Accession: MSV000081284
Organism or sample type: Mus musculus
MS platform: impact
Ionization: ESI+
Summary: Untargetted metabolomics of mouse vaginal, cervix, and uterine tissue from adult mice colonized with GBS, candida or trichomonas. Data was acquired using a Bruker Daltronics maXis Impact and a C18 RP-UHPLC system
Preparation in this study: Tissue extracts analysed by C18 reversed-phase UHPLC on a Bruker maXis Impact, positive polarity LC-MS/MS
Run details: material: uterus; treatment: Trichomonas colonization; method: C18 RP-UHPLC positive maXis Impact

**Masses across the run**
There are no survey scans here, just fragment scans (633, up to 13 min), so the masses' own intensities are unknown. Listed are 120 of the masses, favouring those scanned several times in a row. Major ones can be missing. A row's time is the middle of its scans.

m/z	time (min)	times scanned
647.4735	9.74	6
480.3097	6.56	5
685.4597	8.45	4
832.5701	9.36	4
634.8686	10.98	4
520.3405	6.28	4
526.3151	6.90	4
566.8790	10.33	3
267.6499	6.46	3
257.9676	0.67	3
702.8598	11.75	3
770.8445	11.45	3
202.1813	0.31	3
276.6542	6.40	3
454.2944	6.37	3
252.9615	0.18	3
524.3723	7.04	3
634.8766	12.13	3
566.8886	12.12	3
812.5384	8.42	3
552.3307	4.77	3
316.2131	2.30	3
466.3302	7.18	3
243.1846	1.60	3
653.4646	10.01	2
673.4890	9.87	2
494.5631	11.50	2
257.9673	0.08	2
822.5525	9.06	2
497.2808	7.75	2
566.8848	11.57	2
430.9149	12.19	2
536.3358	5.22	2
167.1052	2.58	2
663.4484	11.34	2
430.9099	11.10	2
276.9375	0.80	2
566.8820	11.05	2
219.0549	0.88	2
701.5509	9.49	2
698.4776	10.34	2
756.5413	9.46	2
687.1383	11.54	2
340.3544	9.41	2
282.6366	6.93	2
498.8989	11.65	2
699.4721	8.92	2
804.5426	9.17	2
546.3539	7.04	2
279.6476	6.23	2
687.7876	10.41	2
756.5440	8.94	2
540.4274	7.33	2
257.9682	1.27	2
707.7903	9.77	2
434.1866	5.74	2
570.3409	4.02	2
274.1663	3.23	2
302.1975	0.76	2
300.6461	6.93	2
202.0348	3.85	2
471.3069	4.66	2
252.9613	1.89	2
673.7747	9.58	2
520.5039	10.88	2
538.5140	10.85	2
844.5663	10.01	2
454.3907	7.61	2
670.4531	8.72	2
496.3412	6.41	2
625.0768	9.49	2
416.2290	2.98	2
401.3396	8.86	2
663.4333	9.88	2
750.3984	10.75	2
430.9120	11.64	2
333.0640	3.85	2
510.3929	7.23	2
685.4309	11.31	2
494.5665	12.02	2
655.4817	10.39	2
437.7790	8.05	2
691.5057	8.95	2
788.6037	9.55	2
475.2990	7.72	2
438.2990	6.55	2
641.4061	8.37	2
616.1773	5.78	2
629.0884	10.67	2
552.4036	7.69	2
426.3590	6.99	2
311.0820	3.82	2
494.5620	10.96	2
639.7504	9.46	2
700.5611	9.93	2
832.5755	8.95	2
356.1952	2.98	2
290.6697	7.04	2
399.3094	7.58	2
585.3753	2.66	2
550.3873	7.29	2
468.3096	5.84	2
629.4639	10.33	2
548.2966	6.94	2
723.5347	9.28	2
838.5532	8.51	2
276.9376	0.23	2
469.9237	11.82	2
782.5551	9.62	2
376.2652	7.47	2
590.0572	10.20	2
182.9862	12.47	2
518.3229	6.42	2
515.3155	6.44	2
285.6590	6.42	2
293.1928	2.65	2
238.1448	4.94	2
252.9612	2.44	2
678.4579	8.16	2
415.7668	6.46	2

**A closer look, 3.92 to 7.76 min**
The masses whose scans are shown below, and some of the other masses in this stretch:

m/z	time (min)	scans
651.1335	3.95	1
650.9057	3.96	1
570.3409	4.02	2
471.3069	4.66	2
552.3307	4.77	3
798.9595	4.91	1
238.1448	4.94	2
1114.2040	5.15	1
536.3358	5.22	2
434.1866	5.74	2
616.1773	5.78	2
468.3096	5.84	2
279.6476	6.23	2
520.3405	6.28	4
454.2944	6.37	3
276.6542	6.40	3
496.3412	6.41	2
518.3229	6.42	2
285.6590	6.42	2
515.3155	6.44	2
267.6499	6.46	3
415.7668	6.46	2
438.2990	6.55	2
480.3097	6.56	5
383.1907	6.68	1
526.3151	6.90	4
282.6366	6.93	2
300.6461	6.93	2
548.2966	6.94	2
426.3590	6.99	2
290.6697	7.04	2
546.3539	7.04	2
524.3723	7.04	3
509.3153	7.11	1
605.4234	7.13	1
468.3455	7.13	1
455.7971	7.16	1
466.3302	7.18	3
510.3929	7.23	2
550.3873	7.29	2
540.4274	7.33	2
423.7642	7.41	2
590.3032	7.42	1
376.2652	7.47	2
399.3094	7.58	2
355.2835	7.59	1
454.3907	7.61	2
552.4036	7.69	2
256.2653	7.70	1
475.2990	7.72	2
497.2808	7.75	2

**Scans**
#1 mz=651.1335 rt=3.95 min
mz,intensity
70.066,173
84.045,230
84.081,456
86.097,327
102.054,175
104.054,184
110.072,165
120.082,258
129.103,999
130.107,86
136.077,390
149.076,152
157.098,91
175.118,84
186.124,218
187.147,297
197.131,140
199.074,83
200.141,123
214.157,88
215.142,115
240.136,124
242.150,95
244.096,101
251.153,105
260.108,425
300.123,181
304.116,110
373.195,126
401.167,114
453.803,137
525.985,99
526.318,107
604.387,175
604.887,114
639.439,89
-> Fragments with one fitting formula: 136.077 C8H10NO+, 129.103 C6H13N2O+, 120.082 C8H10N+, 86.097 C5H12N+, 84.081 C5H10N+, 84.045 C4H6NO+, 70.066 C4H8N+. Commonly read as 136.077 (tyrosine immonium), 120.082 (phenylalanine immonium), 86.097 (leucine or isoleucine immonium), though other structures fit. Formula: undetermined. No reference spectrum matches.

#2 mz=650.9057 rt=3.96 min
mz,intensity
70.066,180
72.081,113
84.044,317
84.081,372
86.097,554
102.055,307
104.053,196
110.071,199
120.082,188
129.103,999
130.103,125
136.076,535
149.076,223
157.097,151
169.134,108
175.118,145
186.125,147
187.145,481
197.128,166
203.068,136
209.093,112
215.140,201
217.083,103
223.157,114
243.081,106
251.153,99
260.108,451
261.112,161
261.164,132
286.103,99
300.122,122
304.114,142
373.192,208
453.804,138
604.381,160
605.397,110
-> Fragments with one fitting formula: 129.103 C6H13N2O+, 120.082 C8H10N+, 102.055 C4H8NO2+, 86.097 C5H12N+, 84.081 C5H10N+, 84.044 C4H6NO+, 72.081 C4H10N+, 70.066 C4H8N+. Commonly read as 120.082 (phenylalanine immonium), 86.097 (leucine or isoleucine immonium), 84.081 (lysine or pipecolate immonium), though other structures fit. Formula: undetermined. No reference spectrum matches.

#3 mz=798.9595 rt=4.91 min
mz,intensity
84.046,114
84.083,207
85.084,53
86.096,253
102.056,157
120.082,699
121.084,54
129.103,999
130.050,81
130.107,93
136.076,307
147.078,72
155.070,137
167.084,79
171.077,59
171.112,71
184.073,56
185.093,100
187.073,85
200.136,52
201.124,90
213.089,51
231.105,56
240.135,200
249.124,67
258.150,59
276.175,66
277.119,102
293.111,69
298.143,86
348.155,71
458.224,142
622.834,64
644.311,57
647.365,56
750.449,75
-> Fragments with one fitting formula: 171.077 C7H11N2O3+, 136.076 C8H10NO+, 130.050 C5H8NO3+, 120.082 C8H10N+, 102.056 C4H8NO2+, 86.096 C5H12N+. Commonly read as 136.076 (tyrosine immonium), 120.082 (phenylalanine immonium), though other structures fit. Formula: undetermined. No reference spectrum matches.

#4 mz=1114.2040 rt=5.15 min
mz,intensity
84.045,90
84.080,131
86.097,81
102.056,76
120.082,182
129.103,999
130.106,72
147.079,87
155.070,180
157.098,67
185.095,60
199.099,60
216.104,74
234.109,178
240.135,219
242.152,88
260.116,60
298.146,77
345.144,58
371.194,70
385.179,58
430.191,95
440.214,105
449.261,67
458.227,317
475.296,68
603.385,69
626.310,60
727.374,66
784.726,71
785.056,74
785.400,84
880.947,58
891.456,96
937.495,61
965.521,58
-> Fragments with one fitting formula: 129.103 C6H13N2O+, 120.082 C8H10N+, 102.056 C4H8NO2+, 86.097 C5H12N+, 84.080 C5H10N+, 84.045 C4H6NO+. Commonly read as 120.082 (phenylalanine immonium), though other structures fit. Formula: undetermined. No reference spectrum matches.

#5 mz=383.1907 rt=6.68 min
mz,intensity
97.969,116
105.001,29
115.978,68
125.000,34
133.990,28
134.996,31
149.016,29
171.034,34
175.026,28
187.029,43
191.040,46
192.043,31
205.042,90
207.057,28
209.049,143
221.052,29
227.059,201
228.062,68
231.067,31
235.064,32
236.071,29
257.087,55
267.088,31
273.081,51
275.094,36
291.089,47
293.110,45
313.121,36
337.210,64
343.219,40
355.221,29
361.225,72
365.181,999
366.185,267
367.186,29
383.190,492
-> Mass differences fit H2O to 365.181. Candidate ion formulas, none certain: C21H27N4OS+ 0.23. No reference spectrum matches.

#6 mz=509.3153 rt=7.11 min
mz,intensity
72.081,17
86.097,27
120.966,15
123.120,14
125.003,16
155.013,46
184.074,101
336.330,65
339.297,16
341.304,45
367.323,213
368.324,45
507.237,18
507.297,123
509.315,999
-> Fragments with one fitting formula: 86.097 C5H12N+, 72.081 C4H10N+. Formula: undetermined. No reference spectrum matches.

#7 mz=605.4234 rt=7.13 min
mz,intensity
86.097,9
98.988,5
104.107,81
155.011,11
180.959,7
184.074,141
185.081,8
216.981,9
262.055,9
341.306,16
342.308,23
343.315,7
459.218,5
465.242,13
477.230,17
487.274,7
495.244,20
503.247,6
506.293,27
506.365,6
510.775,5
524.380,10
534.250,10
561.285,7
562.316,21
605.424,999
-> Fragments with one fitting formula: 104.107 C5H14NO+, 86.097 C5H12N+. Commonly read as 104.107 (choline), though other structures fit. Formula: undetermined. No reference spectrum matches.

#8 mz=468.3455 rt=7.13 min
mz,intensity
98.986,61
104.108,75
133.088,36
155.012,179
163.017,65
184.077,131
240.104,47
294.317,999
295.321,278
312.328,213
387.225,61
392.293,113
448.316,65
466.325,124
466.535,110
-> Likely the lipid LPE O-18:0 (C23H50NO6P, [M+H]+).
Assigned peaks:
- 392.293 C20H43NO4P+ (loss of C3H8O2)
- 312.328 C20H42NO+
- 294.317 C20H40N+
- 163.017 C5H8O4P+
- 155.012 C3H8O5P+
- 104.108 C5H14NO+

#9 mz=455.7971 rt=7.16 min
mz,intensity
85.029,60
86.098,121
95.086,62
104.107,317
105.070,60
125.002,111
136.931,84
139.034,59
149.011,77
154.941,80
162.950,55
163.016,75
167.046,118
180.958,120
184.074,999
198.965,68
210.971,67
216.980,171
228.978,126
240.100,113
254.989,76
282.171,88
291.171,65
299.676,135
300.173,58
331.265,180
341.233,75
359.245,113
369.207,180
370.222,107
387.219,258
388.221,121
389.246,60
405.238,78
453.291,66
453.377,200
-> Fragments with one fitting formula: 105.070 C8H9+, 104.107 C5H14NO+, 95.086 C7H11+, 86.098 C5H12N+, 85.029 C4H5O2+. Commonly read as 104.107 (choline), though other structures fit. Formula: undetermined. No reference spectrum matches.

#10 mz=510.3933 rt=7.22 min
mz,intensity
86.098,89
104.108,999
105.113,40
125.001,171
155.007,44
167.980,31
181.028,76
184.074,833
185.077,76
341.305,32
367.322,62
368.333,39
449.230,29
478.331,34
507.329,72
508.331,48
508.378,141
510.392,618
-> Likely the lipid LPC O-18:0 (C26H56NO6P, [M+H]+).
Assigned peaks:
- 510.392 precursor
- 367.322 C23H43O3+
- 181.028 C5H10O5P+
- 125.001 C2H6O4P+
- 104.108 C5H14NO+
- 86.098 C5H12N+

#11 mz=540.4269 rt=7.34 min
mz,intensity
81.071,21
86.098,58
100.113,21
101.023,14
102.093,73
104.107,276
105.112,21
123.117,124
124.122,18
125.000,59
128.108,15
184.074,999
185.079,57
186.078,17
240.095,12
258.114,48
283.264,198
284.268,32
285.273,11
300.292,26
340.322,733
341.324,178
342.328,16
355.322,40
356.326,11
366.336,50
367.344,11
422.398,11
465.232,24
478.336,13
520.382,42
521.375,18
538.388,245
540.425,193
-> Fragments with one fitting formula: 123.117 C9H15+, 104.107 C5H14NO+, 102.093 C5H12NO+, 86.098 C5H12N+. Commonly read as 104.107 (choline), though other structures fit. Formula: undetermined. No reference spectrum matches.

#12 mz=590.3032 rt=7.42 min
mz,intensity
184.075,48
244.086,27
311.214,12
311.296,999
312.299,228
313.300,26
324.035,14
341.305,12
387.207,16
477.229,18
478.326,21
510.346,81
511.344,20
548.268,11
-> Tentative composition C25H52NO10S2+.
Assigned peaks:
- 510.346 C25H52NO7S+ (loss of SO3)
- 311.296 C20H39O2+
Possible structures for C25H52NO10S2 [M]+ (probability):
- CCCCCCCCCCCCCCCCCC(=O)OCC[N+](C)(CCOS(=O)(=O)O)CCOS(=O)(=O)O (in silico) (16%)
- something else (84%)

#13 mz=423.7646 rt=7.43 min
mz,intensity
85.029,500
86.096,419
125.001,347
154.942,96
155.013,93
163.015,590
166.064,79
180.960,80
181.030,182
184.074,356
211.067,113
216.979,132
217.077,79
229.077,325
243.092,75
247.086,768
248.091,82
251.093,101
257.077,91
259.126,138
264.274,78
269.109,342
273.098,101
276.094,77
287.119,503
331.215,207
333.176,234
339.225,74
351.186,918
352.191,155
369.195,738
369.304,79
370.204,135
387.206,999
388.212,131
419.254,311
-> Fragments with one fitting formula: 86.096 C5H12N+, 85.029 C4H5O2+. Formula: undetermined. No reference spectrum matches.

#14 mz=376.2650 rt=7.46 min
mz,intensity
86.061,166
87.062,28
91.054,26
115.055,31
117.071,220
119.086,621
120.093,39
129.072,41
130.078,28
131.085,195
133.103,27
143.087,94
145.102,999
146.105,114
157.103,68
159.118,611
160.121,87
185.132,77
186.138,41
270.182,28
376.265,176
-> Tentative composition C26H34NO+.
Assigned peaks:
- 376.265 precursor
- 185.132 C14H17+
- 159.118 C12H15+
- 145.102 C11H13+
- 143.087 C11H11+
- 131.085 C10H11+
- 119.086 C9H11+
- 86.061 C4H8NO+

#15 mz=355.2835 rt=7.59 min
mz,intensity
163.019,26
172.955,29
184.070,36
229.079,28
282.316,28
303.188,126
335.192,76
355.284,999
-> Tentative composition C21H39O4+. This scan alone may not settle the call.

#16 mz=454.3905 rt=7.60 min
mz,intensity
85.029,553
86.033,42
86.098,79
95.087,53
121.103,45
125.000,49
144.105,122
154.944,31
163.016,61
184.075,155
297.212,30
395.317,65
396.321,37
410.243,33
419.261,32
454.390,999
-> The ion is C27H52NO4+. Class: Fatty Acyls. This scan alone may not settle the call.
Assigned peaks:
- 454.390 precursor
- 395.317 C24H43O4+ (loss of C3H9N)
- 95.087 C7H11+
- 85.029 C4H5O2+

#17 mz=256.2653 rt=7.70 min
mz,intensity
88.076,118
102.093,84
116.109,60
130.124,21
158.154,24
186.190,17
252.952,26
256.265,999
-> [M+H]+ of C16H33NO; a weak lead is Palmitamide, CCCCCCCCCCCCCCCC(N)=O or something close to it.
Assigned peaks:
- 256.265 precursor
- 158.154 C9H20NO+ (loss of C7H14)
- 102.093 C5H12NO+
- 88.076 C4H10NO+
Possible structures for C16H33NO [M+H]+ (probability):
- Palmitamide, CCCCCCCCCCCCCCCC(N)=O (49%)
- N-methylpentadecanamide, CCCCCCCCCCCCCCC(=O)NC (5%)
- something else (46%)

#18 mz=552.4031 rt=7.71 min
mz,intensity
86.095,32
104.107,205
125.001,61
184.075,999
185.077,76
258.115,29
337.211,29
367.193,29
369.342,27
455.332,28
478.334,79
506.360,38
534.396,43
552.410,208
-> Fragments are those of a lysophosphatidylcholine. Mass fits LPC 20:0, C28H58NO7P, as [M+H]+.
Assigned peaks:
- 552.410 precursor
- 534.396 C28H57NO6P+ (loss of H2O)
- 478.334 C24H49NO6P+ (loss of C4H10O)
- 125.001 C2H6O4P+
- 104.107 C5H14NO+

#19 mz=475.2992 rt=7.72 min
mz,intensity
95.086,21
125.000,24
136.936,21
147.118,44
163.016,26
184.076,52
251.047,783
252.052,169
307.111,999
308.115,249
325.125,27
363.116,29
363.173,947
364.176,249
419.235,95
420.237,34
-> C28H44O4P+; most likely C28H43O4P as [M+H]+. No structure assigned.
Assigned peaks:
- 419.235 C24H36O4P+ (loss of C4H8)
- 363.173 C20H28O4P+
- 307.111 C16H20O4P+
- 251.047 C12H12O4P+
- 147.118 C11H15+

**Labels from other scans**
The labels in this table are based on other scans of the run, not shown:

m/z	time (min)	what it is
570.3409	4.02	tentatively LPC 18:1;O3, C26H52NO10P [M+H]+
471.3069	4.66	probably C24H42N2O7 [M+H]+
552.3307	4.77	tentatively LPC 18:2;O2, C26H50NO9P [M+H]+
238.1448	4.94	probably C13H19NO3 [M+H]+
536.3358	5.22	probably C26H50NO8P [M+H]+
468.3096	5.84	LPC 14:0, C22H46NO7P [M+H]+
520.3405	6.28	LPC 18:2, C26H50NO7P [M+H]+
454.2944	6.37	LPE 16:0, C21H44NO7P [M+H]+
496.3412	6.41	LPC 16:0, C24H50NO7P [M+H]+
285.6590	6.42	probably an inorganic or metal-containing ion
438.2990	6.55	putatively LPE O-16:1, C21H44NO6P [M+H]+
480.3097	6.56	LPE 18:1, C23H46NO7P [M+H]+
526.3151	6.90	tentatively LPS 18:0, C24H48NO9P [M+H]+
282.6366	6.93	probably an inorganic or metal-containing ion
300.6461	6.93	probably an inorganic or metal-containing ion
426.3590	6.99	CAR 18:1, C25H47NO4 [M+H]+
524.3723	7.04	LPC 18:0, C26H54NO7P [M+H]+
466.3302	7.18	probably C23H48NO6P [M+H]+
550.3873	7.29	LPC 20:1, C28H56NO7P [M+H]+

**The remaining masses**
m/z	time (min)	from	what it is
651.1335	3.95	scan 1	not assigned
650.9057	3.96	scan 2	not assigned
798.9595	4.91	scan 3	not assigned
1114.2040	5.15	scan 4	not assigned
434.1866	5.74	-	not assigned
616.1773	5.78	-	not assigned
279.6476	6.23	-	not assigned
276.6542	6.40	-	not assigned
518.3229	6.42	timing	probably [M+Na]+ of the molecule that gives 496.3412 (LPC 16:0)
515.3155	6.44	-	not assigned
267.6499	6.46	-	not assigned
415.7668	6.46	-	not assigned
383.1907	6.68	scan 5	not assigned
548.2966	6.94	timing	probably [M+Na]+ of the molecule that gives 526.3151 (tentatively LPS 18:0)
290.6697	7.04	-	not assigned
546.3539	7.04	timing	probably [M+Na]+ of the molecule that gives 524.3723 (LPC 18:0)
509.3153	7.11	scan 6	not assigned
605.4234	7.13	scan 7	not assigned
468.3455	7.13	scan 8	likely LPE O-18:0, C23H50NO6P [M+H]+
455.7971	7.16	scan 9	not assigned
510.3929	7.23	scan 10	likely LPC O-18:0, C26H56NO6P [M+H]+
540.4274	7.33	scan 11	not assigned
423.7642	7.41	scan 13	not assigned
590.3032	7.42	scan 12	tentatively C25H52NO10S2+
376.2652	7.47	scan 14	tentatively C26H34NO+
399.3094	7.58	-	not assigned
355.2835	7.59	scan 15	tentatively C21H39O4+
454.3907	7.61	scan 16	probably C27H52NO4+
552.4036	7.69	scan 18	LPC 20:0, C28H58NO7P [M+H]+
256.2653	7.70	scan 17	tentatively Palmitamide or an isomer, C16H33NO [M+H]+, usually a lab contaminant
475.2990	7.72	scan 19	probably C28H43O4P [M+H]+
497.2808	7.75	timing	probably [M+Na]+ of the molecule that gives 475.2990 (C28H43O4P)

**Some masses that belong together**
- At 6.41 min, 2 masses probably come from one molecule, LPC 16:0 (C24H50NO7P): 496.3412 [M+H]+ and 518.3229 [M+Na]+.
- At 6.90 min, 2 masses probably come from one molecule, tentatively LPS 18:0 (C24H48NO9P): 526.3151 [M+H]+ and 548.2966 [M+Na]+.
- At 7.04 min, 2 masses probably come from one molecule, LPC 18:0 (C26H54NO7P): 524.3723 [M+H]+ and 546.3539 [M+Na]+.
- At 7.72 min, 2 masses probably come from one molecule, C28H43O4P: 475.2990 [M+H]+ and 497.2808 [M+Na]+.